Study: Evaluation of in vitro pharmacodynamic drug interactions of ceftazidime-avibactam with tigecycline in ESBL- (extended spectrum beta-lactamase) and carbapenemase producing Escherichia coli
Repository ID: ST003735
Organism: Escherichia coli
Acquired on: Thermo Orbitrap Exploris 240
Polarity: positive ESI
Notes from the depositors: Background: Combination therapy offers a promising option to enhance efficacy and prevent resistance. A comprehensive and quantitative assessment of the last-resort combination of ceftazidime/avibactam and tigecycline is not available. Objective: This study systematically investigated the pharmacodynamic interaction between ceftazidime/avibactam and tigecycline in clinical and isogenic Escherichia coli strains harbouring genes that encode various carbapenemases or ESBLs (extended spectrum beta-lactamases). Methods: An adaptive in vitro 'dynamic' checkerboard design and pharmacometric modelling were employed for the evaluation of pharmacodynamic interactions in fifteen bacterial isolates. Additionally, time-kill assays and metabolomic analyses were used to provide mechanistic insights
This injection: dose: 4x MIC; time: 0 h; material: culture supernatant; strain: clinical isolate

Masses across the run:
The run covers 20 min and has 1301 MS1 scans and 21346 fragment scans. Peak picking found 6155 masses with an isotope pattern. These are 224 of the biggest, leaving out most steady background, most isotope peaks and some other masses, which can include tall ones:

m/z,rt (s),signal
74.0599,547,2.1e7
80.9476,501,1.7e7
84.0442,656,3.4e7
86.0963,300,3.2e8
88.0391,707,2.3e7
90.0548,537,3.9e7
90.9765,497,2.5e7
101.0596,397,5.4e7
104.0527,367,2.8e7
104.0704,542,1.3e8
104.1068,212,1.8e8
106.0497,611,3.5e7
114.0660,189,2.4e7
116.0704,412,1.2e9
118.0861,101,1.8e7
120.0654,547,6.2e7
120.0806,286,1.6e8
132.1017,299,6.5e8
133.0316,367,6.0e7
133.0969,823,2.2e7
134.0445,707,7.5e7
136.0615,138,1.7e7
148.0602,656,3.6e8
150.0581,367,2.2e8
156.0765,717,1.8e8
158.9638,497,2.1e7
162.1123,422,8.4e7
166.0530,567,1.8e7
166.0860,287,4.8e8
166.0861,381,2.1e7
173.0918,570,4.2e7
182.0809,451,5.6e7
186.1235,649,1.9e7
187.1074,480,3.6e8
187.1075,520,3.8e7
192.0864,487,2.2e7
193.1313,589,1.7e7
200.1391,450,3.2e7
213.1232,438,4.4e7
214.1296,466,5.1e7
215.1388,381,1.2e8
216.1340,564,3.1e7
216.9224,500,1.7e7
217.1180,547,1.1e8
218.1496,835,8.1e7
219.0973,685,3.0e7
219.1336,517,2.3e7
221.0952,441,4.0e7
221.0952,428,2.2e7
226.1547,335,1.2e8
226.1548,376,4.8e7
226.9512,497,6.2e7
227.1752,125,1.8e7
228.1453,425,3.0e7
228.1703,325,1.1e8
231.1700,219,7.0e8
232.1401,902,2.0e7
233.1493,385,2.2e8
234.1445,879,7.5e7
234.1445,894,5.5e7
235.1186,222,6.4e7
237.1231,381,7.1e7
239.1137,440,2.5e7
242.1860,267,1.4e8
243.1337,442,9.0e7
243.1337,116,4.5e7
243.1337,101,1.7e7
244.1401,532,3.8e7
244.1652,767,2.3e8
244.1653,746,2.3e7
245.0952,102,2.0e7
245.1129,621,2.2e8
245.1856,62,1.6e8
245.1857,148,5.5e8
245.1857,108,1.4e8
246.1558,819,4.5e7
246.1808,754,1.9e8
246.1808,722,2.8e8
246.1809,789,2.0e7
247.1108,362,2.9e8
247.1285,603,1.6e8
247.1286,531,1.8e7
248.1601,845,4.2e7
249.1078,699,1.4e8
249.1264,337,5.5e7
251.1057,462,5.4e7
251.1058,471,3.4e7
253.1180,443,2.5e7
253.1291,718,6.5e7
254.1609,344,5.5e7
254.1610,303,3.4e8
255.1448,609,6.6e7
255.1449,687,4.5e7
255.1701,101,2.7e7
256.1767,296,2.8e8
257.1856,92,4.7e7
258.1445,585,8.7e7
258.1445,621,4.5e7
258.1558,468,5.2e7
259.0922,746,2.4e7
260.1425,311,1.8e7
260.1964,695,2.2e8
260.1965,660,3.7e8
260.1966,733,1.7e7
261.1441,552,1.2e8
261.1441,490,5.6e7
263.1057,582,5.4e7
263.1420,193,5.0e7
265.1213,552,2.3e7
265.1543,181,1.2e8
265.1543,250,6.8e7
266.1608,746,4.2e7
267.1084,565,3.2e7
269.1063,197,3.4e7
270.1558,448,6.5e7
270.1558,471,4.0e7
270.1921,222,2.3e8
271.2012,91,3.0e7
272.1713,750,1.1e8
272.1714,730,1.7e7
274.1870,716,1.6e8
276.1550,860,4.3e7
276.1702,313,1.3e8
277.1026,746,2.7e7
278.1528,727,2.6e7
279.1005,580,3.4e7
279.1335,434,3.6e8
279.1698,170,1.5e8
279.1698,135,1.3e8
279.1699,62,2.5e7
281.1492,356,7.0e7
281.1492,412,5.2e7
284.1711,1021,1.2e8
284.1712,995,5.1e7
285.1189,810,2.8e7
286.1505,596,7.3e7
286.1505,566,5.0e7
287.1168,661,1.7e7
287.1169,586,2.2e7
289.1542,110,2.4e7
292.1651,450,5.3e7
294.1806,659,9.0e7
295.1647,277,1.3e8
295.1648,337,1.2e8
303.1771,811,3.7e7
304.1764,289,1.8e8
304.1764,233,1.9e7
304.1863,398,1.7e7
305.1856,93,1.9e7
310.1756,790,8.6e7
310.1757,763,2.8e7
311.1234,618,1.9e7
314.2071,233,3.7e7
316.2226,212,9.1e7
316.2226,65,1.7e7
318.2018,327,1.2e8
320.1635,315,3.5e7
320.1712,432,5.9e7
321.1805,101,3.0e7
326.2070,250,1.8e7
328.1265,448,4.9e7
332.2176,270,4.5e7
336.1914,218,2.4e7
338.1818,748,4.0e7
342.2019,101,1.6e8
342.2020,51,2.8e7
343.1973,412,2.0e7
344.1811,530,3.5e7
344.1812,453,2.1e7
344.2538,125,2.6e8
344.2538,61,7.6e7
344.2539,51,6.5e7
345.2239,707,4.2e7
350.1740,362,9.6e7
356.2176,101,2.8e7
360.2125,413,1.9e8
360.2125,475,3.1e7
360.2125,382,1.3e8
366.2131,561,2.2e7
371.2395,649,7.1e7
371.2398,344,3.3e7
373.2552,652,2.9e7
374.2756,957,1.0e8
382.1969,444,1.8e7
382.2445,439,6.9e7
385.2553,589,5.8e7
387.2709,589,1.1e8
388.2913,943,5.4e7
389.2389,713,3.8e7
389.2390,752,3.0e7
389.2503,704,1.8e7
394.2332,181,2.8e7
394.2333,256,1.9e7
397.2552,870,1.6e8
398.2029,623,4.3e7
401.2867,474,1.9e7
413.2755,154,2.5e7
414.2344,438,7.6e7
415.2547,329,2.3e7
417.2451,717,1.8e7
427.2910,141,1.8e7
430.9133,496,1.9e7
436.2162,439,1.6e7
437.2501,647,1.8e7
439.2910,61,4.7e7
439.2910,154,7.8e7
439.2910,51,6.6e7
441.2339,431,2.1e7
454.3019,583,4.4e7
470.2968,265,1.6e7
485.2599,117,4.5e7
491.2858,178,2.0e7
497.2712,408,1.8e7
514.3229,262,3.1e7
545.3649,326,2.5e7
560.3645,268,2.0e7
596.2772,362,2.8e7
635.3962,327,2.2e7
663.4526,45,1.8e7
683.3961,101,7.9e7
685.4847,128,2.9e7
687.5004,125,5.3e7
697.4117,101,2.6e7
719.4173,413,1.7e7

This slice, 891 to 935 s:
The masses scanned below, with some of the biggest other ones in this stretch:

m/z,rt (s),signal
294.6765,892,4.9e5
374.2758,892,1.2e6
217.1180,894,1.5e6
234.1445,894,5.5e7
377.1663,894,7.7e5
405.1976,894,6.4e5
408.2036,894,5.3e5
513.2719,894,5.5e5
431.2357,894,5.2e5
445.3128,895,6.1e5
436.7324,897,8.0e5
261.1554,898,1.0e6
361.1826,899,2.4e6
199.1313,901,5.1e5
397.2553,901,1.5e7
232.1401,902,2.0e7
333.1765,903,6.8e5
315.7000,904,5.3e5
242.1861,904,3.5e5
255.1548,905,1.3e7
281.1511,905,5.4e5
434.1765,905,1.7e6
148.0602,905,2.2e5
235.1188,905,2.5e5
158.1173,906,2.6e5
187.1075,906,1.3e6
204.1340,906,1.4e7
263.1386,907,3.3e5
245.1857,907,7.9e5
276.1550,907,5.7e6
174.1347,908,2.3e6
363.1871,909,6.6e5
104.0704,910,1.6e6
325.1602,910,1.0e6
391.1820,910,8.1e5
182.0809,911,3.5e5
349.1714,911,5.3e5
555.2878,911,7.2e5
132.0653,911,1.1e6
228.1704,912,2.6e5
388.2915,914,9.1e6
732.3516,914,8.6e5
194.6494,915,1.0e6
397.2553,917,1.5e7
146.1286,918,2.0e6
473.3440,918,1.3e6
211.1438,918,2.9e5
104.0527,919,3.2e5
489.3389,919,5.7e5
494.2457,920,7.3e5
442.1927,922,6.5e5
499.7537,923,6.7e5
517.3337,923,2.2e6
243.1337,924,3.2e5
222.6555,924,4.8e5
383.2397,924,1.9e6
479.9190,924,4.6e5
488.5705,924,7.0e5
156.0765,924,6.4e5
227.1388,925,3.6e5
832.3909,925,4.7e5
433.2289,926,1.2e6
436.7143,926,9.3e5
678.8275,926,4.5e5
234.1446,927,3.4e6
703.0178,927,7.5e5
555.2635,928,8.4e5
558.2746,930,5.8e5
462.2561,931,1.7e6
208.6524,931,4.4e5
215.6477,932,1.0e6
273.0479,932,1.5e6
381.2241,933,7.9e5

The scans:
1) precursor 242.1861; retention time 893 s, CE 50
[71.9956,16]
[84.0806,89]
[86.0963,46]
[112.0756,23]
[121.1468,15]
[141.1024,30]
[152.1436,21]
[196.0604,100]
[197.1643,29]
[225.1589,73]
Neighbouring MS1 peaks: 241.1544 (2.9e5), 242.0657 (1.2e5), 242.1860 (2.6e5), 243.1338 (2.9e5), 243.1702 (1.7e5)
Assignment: Ion C12H24N3O2+, likely [M+H]+ of C12H23N3O2; structure open. Confidence 0.70.
Ranked candidates for C12H23N3O2 [M+H]+:
  3-(4-aminobutyl)-6-(2-methylpropyl)piperazine-2,5-dione, CC(C)CC1NC(=O)C(CCCCN)NC1=O 34%
  3-(4-aminobutyl)-6-[(2S)-butan-2-yl]piperazine-2,5-dione, CCC(C)C1NC(=O)C(CCCCN)NC1=O (in silico) 12%
  none of these 54%
Peak formulas, by exact mass:
  84.0806 = C5H10N+
  86.0963 = C5H12N+
  112.0756 = C6H10NO+
  141.1024 = C7H13N2O+
  152.1436 = C10H18N+
  197.1643 = C11H21N2O+
  225.1589 = C12H21N2O2+

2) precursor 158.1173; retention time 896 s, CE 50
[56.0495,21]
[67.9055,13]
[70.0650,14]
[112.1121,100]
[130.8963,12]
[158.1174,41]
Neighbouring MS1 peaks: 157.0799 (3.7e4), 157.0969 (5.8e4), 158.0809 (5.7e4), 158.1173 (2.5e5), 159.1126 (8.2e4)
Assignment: Ion C8H16NO2+, likely [M+H]+ of C8H15NO2; structure open. Confidence 0.91.
Peak formulas, by exact mass:
  56.0495 = C3H6N+
  70.0650 = C4H8N+
  112.1121 = C7H14N+
  158.1174 = C8H16NO2+ precursor

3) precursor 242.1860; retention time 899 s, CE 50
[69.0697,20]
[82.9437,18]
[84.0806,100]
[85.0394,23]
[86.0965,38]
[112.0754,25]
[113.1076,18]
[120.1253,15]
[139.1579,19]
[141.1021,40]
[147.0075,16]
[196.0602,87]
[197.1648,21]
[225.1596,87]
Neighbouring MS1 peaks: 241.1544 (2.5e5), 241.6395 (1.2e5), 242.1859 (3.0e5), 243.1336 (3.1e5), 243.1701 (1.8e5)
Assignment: Ion C12H24N3O2+, likely [M+H]+ of C12H23N3O2; structure open. Confidence 0.71.
Ranked candidates for C12H23N3O2 [M+H]+:
  3-(4-aminobutyl)-6-(2-methylpropyl)piperazine-2,5-dione, CC(C)CC1NC(=O)C(CCCCN)NC1=O 34%
  3-(4-aminobutyl)-6-[(2S)-butan-2-yl]piperazine-2,5-dione, CCC(C)C1NC(=O)C(CCCCN)NC1=O (in silico) 12%
  none of these 54%
Peak formulas, by exact mass:
  69.0697 = C5H9+
  84.0806 = C5H10N+
  85.0394 = C3H5N2O+
  86.0965 = C5H12N+
  112.0754 = C6H10NO+
  113.1076 = C6H13N2+
  141.1021 = C7H13N2O+
  197.1648 = C11H21N2O+
  225.1596 = C12H21N2O2+

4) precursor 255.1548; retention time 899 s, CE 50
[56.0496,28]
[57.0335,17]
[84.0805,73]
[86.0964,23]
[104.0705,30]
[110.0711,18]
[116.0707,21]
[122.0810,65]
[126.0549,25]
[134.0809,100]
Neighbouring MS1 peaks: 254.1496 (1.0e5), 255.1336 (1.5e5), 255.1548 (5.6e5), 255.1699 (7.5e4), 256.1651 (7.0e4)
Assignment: Ion C9H23N2O6+, likely [M+H]+ of C9H22N2O6; structure open. Confidence 0.87.
Ranked candidates for C9H22N2O6 [M+H]+:
  OCC(CO)(CO)NCNC(CO)(CO)CO (in silico) 14%
  OCC(CO)N(CO)CN(CO)C(CO)CO (in silico) 4%
  none of these 82%
Peak formulas, by exact mass:
  56.0496 = C3H6N+
  57.0335 = C3H5O+
  84.0805 = C5H10N+
  86.0964 = C5H12N+
  104.0705 = C4H10NO2+
  116.0707 = C5H10NO2+
  122.0810 = C4H12NO3+
  126.0549 = C6H8NO2+
  134.0809 = C5H12NO3+

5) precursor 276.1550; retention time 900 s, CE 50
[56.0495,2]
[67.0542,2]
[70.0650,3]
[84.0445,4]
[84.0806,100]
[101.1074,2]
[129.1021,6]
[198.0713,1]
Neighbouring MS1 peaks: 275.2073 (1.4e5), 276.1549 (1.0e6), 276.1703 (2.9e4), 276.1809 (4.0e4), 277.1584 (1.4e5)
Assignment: Tentatively lysylglutamic acid, NCCCCC(N)C(=O)NC(CCC(=O)O)C(=O)O or a related isomer (C11H21N3O5, [M+H]+). Confidence 0.54.
Peak formulas, by exact mass:
  84.0445 = C4H6NO+
  84.0806 = C5H10N+
  129.1021 = C6H13N2O+

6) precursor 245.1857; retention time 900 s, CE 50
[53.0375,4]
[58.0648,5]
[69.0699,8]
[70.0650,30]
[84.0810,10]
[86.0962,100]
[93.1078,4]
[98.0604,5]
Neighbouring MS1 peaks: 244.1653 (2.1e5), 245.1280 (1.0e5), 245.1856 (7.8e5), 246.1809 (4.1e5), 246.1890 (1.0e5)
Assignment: Tentatively H-Leu-Ile-OH, CCC(C)C(NC(=O)C(N)CC(C)C)C(=O)O or a related isomer (C12H24N2O3, [M+H]+). Confidence 0.57.
Peak formulas, by exact mass:
  58.0648 = C3H8N+
  69.0699 = C5H9+
  70.0650 = C4H8N+
  84.0810 = C5H10N+
  86.0962 = C5H12N+
  98.0604 = C5H8NO+

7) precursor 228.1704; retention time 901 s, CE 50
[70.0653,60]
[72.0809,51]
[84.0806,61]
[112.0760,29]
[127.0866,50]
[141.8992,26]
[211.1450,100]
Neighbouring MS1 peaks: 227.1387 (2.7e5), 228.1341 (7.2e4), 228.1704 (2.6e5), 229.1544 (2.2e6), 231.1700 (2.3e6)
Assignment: Ion formula C11H22N3O2+; adduct and structure open. Confidence 0.97.
Peak formulas, by exact mass:
  70.0653 = C4H8N+
  72.0809 = C4H10N+
  84.0806 = C5H10N+
  112.0760 = C6H10NO+
  127.0866 = C6H11N2O+

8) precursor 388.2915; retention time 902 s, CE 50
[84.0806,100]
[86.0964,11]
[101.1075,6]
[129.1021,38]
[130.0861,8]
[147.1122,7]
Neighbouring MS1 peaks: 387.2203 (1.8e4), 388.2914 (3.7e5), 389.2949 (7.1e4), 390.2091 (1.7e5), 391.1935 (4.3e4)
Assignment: Ion C18H38N5O4+, likely [M+H]+ of C18H37N5O4; structure open. Confidence 0.99.
Ranked candidates for C18H37N5O4 [M+H]+:
  lysylleucyllysine, CC(C)CC(NC(=O)C(N)CCCCN)C(=O)NC(CCCCN)C(=O)O 13%
  leucyllysyllysine, CC(C)CC(N)C(=O)NC(CCCCN)C(=O)NC(CCCCN)C(=O)O 4%
  lysylisoleucyllysine, CCC(C)C(NC(=O)C(N)CCCCN)C(=O)NC(CCCCN)C(=O)O 4%
  none of these 79%
Peak formulas, by exact mass:
  84.0806 = C5H10N+
  86.0964 = C5H12N+
  101.1075 = C5H13N2+
  129.1021 = C6H13N2O+
  130.0861 = C6H12NO2+
  147.1122 = C6H15N2O2+

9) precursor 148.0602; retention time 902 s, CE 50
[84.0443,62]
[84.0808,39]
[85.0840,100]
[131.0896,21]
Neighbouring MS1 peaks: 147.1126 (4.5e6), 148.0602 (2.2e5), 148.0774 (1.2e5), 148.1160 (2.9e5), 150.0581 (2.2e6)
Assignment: Ion formula C5H10NO4+; adduct and structure open. May be an in-source fragment. Much of the strong signal is not assigned to this ion. The spectrum may be mixed.

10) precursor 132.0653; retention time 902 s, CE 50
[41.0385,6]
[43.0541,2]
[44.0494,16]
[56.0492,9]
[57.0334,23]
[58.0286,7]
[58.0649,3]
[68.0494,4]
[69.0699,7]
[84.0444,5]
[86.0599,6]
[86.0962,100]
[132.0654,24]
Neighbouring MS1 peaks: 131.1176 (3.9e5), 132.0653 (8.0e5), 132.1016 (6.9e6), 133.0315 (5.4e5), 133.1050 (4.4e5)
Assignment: Ion formula C5H10NO3+; adduct and structure open. Much of the strong signal is not assigned to this ion. The spectrum may be mixed.

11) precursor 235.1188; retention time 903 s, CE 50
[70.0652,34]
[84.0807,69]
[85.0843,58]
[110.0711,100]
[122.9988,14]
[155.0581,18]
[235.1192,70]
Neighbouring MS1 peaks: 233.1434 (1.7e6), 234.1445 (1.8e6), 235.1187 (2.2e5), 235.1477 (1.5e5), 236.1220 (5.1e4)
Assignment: Likely Cyclo(his-pro), O=C1C(Cc2cnc[nH]2)N=C(O)C2CCCN12 (C11H14N4O2, [M+H]+). Confidence 0.87.
Ranked candidates for C11H14N4O2 [M+H]+:
  Cyclo(his-pro), O=C1C(Cc2cnc[nH]2)N=C(O)C2CCCN12 87%
  none of these 13%
Peak formulas, by exact mass:
  70.0652 = C4H8N+ pyrrolinium (proline/pyrrolidine immonium)
  84.0807 = C5H10N+
  110.0711 = C5H8N3+ histidine immonium
  235.1192 = C11H15N4O2+ precursor

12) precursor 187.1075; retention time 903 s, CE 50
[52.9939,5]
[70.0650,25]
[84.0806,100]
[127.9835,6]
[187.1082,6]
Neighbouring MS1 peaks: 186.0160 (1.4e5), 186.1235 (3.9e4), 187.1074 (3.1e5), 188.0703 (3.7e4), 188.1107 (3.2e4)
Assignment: Ion C8H15N2O3+, likely [M+H]+ of C8H14N2O3; structure open. Confidence 0.87.
Ranked candidates for C8H14N2O3 [M+H]+:
  CC(NC1CC1)C(=O)NCC(=O)O (in silico) 10%
  none of these 90%
Peak formulas, by exact mass:
  70.0650 = C4H8N+
  84.0806 = C5H10N+
  187.1082 = C8H15N2O3+ precursor

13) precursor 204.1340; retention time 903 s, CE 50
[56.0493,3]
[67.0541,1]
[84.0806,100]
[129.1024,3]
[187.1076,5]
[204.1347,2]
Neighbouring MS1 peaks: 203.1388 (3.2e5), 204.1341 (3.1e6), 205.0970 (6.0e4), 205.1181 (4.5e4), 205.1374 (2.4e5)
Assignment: Tentatively lysylglycine, NCCCCC(N)C(=O)NCC(=O)O or a related isomer (C8H17N3O3, [M+H]+). Confidence 0.67. Class: Carboxylic acids and derivatives.
Peak formulas, by exact mass:
  84.0806 = C5H10N+
  187.1076 = C8H15N2O3+
  204.1347 = C8H18N3O3+ precursor

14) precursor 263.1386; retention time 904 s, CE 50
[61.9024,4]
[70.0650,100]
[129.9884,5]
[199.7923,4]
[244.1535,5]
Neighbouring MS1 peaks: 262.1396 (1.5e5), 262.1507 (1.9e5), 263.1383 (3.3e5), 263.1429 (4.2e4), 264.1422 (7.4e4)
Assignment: Ion C14H19N2O3+, likely [M+H]+ of C14H18N2O3; structure open. Confidence 0.72.
Ranked candidates for C14H18N2O3 [M+H]+:
  Prolylyphenylalanine, O=C(O)C(Cc1ccccc1)NC(=O)C1CCCN1 19%
  none of these 81%
Peak formulas, by exact mass:
  70.0650 = C4H8N+

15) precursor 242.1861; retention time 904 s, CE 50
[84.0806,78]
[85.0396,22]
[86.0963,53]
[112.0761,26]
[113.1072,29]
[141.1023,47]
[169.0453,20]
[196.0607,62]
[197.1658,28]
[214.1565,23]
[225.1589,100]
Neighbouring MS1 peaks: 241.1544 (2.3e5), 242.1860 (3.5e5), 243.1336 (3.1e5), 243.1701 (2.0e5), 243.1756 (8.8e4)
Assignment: Ion C12H24N3O2+, likely [M+H]+ of C12H23N3O2; structure open. Confidence 0.72.
Ranked candidates for C12H23N3O2 [M+H]+:
  3-(4-aminobutyl)-6-(2-methylpropyl)piperazine-2,5-dione, CC(C)CC1NC(=O)C(CCCCN)NC1=O 34%
  3-(4-aminobutyl)-6-[(2S)-butan-2-yl]piperazine-2,5-dione, CCC(C)C1NC(=O)C(CCCCN)NC1=O (in silico) 12%
  none of these 54%
Peak formulas, by exact mass:
  84.0806 = C5H10N+
  85.0396 = C3H5N2O+
  86.0963 = C5H12N+
  112.0761 = C6H10NO+
  113.1072 = C6H13N2+
  141.1023 = C7H13N2O+
  225.1589 = C12H21N2O2+

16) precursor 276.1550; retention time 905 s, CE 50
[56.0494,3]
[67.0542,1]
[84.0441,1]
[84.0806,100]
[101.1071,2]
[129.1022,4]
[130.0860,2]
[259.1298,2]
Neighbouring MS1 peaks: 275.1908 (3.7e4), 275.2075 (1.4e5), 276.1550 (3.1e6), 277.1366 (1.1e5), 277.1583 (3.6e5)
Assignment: Tentatively lysylglutamic acid, NCCCCC(N)C(=O)NC(CCC(=O)O)C(=O)O or a related isomer (C11H21N3O5, [M+H]+). Confidence 0.54.
Peak formulas, by exact mass:
  84.0806 = C5H10N+
  129.1022 = C6H13N2O+

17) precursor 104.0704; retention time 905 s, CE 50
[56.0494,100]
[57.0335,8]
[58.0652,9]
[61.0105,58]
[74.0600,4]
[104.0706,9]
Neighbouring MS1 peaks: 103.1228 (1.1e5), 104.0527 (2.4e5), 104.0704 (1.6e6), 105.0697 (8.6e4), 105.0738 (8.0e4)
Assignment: Ion C4H10NO2+, likely [M+H]+ of C4H9NO2; structure open. Confidence 0.86.
Ranked candidates for C4H9NO2 [M+H]+:
  (3-aminooxetan-3-yl)methanol, NC1(CO)COC1 11%
  none of these 89%
Peak formulas, by exact mass:
  56.0494 = C3H6N+
  57.0335 = C3H5O+
  58.0652 = C3H8N+
  74.0600 = C3H8NO+
  104.0706 = C4H10NO2+ precursor

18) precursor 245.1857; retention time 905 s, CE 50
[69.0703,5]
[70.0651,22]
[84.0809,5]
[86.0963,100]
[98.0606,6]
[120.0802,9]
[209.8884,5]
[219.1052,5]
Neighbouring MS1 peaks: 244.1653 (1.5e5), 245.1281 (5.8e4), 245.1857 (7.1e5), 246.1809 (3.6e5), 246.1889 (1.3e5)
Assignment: Tentatively H-Leu-Ile-OH, CCC(C)C(NC(=O)C(N)CC(C)C)C(=O)O or a related isomer (C12H24N2O3, [M+H]+). Confidence 0.56. Class: Carboxylic acids and derivatives.
Peak formulas, by exact mass:
  69.0703 = C5H9+
  70.0651 = C4H8N+
  84.0809 = C5H10N+
  86.0963 = C5H12N+
  98.0606 = C5H8NO+
  120.0802 = C8H10N+

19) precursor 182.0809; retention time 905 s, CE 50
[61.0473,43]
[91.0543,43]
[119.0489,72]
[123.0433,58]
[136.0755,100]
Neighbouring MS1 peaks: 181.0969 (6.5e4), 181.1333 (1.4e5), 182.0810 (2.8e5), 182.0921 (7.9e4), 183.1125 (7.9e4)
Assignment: Tentatively Tyrosine, NC(Cc1ccc(O)cc1)C(=O)O or a related isomer (C9H11NO3, [M+H]+). Confidence 0.53.
Ranked candidates for C9H11NO3 [M+H]+:
  Tyrosine, NC(Cc1ccc(O)cc1)C(=O)O 37%
  o-Tyrosine, NC(Cc1ccccc1O)C(=O)O 6%
  3-Hydroxyphenylalanine, NC(Cc1cccc(O)c1)C(=O)O 5%
  none of these 52%
Peak formulas, by exact mass:
  91.0543 = C7H7+
  119.0489 = C8H7O+
  123.0433 = C7H7O2+
  136.0755 = C8H10NO+

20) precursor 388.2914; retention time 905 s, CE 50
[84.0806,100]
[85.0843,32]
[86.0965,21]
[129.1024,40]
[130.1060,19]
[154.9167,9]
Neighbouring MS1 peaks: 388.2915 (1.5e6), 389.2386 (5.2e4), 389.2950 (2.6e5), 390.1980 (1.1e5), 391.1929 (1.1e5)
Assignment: Ion C18H38N5O4+, likely [M+H]+ of C18H37N5O4; structure open. Confidence 0.75.
Ranked candidates for C18H37N5O4 [M+H]+:
  Lys-Lys-Leu, CC(C)CC(NC(=O)C(CCCCN)NC(=O)C(N)CCCCN)C(=O)O 6%
  lysylleucyllysine, CC(C)CC(NC(=O)C(N)CCCCN)C(=O)NC(CCCCN)C(=O)O 4%
  lysylisoleucyllysine, CCC(C)C(NC(=O)C(N)CCCCN)C(=O)NC(CCCCN)C(=O)O 3%
  none of these 87%
Peak formulas, by exact mass:
  84.0806 = C5H10N+
  86.0965 = C5H12N+
  129.1024 = C6H13N2O+

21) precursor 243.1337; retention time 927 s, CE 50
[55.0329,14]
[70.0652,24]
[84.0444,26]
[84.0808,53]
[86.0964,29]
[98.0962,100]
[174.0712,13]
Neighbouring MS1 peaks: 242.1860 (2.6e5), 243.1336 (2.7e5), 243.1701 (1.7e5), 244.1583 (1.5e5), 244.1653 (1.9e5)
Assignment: Ion formula C11H19N2O4+; adduct and structure open. Confidence 0.99.
Peak formulas, by exact mass:
  70.0652 = C4H8N+
  84.0444 = C4H6NO+
  84.0808 = C5H10N+
  86.0964 = C5H12N+
  98.0962 = C6H12N+

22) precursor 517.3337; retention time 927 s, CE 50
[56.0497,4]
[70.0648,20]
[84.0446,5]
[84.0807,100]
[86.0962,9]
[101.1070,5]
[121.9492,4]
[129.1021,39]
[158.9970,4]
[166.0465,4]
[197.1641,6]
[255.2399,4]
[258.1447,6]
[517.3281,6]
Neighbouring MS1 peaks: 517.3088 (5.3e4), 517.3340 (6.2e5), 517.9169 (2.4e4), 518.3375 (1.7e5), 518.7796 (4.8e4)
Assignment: Ion formula C23H45N6O7+; adduct and structure open. Confidence 1.00.
Peak formulas, by exact mass:
  70.0648 = C4H8N+
  84.0446 = C4H6NO+
  84.0807 = C5H10N+
  86.0962 = C5H12N+
  101.1070 = C5H13N2+
  129.1021 = C6H13N2O+
  166.0465 = C3H8N3O5+
  197.1641 = C11H21N2O+
  258.1447 = C11H20N3O4+
  517.3281 = C23H45N6O7+ precursor

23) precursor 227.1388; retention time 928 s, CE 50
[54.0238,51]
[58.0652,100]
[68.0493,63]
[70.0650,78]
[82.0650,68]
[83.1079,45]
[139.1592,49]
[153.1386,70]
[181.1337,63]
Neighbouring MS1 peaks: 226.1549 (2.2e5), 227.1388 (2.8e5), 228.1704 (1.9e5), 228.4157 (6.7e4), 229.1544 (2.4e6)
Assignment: Ion C11H19N2O3+, likely [M+H]+ of C11H18N2O3; structure open. Confidence 0.88. Class: Carboxylic acids and derivatives.
Peak formulas, by exact mass:
  58.0652 = C3H8N+
  68.0493 = C4H6N+
  70.0650 = C4H8N+
  82.0650 = C5H8N+
  153.1386 = C9H17N2+
  181.1337 = C10H17N2O+

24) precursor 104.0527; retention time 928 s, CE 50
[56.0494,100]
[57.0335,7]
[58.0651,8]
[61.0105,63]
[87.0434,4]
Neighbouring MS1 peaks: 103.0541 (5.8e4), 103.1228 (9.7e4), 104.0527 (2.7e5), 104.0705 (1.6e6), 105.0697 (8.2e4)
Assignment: Ion formula C4H10NS+; adduct and structure open. May be an in-source fragment. Confidence 1.00.
Peak formulas, by exact mass:
  56.0494 = C3H6N+
  58.0651 = C3H8N+
  61.0105 = C2H5S+

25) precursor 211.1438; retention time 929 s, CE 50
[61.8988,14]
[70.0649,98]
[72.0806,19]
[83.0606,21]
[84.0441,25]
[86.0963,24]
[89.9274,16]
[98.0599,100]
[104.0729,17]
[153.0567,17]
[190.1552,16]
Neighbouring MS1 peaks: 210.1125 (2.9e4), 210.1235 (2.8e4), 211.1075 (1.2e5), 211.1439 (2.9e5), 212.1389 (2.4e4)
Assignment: Ion formula C11H19N2O2+; adduct and structure open. Confidence 1.00.
Peak formulas, by exact mass:
  70.0649 = C4H8N+
  72.0806 = C4H10N+
  83.0606 = C4H7N2+
  84.0441 = C4H6NO+
  86.0963 = C5H12N+
  98.0599 = C5H8NO+

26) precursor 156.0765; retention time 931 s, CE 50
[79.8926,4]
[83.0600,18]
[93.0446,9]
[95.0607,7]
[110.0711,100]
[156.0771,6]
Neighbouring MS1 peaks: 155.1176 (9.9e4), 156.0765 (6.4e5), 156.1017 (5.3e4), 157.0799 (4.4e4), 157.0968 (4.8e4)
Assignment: Ion formula C6H10N3O2+; adduct and structure open. Confidence 1.00. Class: Carboxylic acids and derivatives. May be an in-source fragment.
Peak formulas, by exact mass:
  83.0600 = C4H7N2+
  93.0446 = C5H5N2+
  95.0607 = C5H7N2+
  110.0711 = C5H8N3+
  156.0771 = C6H10N3O2+ precursor

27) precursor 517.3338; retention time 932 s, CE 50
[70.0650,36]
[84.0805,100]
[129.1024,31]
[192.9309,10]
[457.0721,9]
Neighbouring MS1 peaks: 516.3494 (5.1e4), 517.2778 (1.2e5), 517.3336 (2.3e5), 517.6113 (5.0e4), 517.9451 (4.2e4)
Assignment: Ion C23H45N6O7+, likely [M+H]+ of C23H44N6O7; structure open. Confidence 0.95.
Peak formulas, by exact mass:
  70.0650 = C4H8N+
  84.0805 = C5H10N+
  129.1024 = C6H13N2O+

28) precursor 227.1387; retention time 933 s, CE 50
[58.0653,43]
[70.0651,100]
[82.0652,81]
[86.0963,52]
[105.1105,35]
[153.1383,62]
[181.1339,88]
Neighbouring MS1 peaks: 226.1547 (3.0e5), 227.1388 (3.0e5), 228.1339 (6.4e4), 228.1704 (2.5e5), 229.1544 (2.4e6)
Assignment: Ion C11H19N2O3+, likely [M+H]+ of C11H18N2O3; structure open. Confidence 0.95.
Ranked candidates for C11H18N2O3 [M+H]+:
  cyclo(L-Leu-L-4-Hyp), CC(C)CC1NC(=O)C2CC(O)CN2C1=O 12%
  CC(C)CC1NC(=O)C2C(O)CCN2C1=O 10%
  CCC(C)C1NC(=O)C2C(O)CCN2C1=O 7%
  CCC(C)C1NC(=O)C2CCC(O)N2C1=O 4%
  Staphyloamide A, CCC(C)C1NC(=O)C2(O)CCCN2C1=O 4%
  none of these 63%
Peak formulas, by exact mass:
  58.0653 = C3H8N+
  70.0651 = C4H8N+
  82.0652 = C5H8N+
  86.0963 = C5H12N+
  153.1383 = C9H17N2+
  181.1339 = C10H17N2O+

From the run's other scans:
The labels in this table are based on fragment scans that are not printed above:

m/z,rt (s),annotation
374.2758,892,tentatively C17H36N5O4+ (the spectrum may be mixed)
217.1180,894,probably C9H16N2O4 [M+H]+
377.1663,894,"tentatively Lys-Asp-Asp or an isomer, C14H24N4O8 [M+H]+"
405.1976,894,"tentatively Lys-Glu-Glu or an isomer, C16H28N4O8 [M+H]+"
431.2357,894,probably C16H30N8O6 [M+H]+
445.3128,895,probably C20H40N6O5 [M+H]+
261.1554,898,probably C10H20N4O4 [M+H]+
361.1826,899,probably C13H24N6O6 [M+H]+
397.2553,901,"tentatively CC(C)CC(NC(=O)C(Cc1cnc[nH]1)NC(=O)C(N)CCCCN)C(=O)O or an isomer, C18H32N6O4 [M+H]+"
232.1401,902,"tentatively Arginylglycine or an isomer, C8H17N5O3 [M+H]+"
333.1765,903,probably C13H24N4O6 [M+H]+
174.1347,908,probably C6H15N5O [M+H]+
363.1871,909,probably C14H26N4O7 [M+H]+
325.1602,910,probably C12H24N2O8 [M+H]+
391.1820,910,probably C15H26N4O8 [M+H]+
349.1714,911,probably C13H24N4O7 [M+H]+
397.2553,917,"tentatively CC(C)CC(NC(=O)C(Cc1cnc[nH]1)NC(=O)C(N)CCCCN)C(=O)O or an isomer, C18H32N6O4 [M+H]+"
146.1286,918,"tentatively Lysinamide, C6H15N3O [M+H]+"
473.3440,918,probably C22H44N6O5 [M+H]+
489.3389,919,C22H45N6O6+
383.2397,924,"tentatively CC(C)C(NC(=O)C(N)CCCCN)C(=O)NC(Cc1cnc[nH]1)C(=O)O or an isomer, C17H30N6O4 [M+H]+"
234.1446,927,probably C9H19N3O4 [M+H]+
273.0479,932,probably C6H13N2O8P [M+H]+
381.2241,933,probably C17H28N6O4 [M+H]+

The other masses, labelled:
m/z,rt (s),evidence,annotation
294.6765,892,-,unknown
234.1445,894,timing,probably [M+NH4]+ of the molecule that gives 217.1180 (C9H16N2O4)
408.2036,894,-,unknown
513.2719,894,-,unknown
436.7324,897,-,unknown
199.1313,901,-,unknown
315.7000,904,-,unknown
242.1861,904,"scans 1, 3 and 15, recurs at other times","probably C12H23N3O2 [M+H]+ (perhaps background, or a peak's tail)"
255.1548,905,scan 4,probably C9H22N2O6 [M+H]+
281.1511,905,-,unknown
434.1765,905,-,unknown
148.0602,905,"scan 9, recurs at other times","probably C5H10NO4+ (the spectrum may be mixed) (perhaps background, or a peak's tail)"
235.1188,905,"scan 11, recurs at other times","likely Cyclo(his-pro), C11H14N4O2 [M+H]+ (perhaps background, or a peak's tail)"
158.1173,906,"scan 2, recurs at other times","probably C8H15NO2 [M+H]+ (perhaps background, or a peak's tail)"
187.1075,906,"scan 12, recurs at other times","probably C8H14N2O3 [M+H]+ (perhaps background, or a peak's tail)"
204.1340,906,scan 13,"tentatively lysylglycine or an isomer, C8H17N3O3 [M+H]+"
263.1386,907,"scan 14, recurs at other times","probably C14H18N2O3 [M+H]+ (perhaps background, or a peak's tail)"
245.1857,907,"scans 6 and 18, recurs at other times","tentatively H-Leu-Ile-OH or an isomer, C12H24N2O3 [M+H]+ (perhaps background, or a peak's tail)"
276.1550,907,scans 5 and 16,"tentatively lysylglutamic acid or an isomer, C11H21N3O5 [M+H]+"
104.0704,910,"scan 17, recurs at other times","probably C4H9NO2 [M+H]+ (perhaps background, or a peak's tail)"
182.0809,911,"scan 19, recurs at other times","tentatively Tyrosine or an isomer, C9H11NO3 [M+H]+ (perhaps background, or a peak's tail)"
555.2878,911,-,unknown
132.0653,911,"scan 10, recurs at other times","probably C5H10NO3+ (the spectrum may be mixed) (perhaps background, or a peak's tail)"
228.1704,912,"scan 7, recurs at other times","C11H22N3O2+ (perhaps background, or a peak's tail)"
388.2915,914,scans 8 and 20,probably C18H37N5O4 [M+H]+
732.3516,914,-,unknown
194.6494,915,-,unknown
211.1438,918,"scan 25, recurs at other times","C11H19N2O2+ (perhaps background, or a peak's tail)"
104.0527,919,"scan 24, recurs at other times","C4H10NS+ (perhaps background, or a peak's tail)"
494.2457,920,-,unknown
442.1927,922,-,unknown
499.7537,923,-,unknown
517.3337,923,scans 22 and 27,probably C23H44N6O7 [M+H]+
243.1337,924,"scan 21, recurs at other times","C11H19N2O4+ (perhaps background, or a peak's tail)"
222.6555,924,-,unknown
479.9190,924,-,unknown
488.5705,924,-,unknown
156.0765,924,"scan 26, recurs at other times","C6H10N3O2+ (perhaps background, or a peak's tail)"
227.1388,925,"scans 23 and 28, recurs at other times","probably C11H18N2O3 [M+H]+ (perhaps background, or a peak's tail)"
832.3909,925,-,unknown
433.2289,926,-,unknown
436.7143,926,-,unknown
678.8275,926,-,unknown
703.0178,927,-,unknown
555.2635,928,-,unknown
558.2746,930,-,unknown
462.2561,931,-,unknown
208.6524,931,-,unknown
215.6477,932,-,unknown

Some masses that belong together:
- At 894 s, 2 masses probably come from one molecule, C9H16N2O4: 217.1180 [M+H]+ and 234.1445 [M+NH4]+.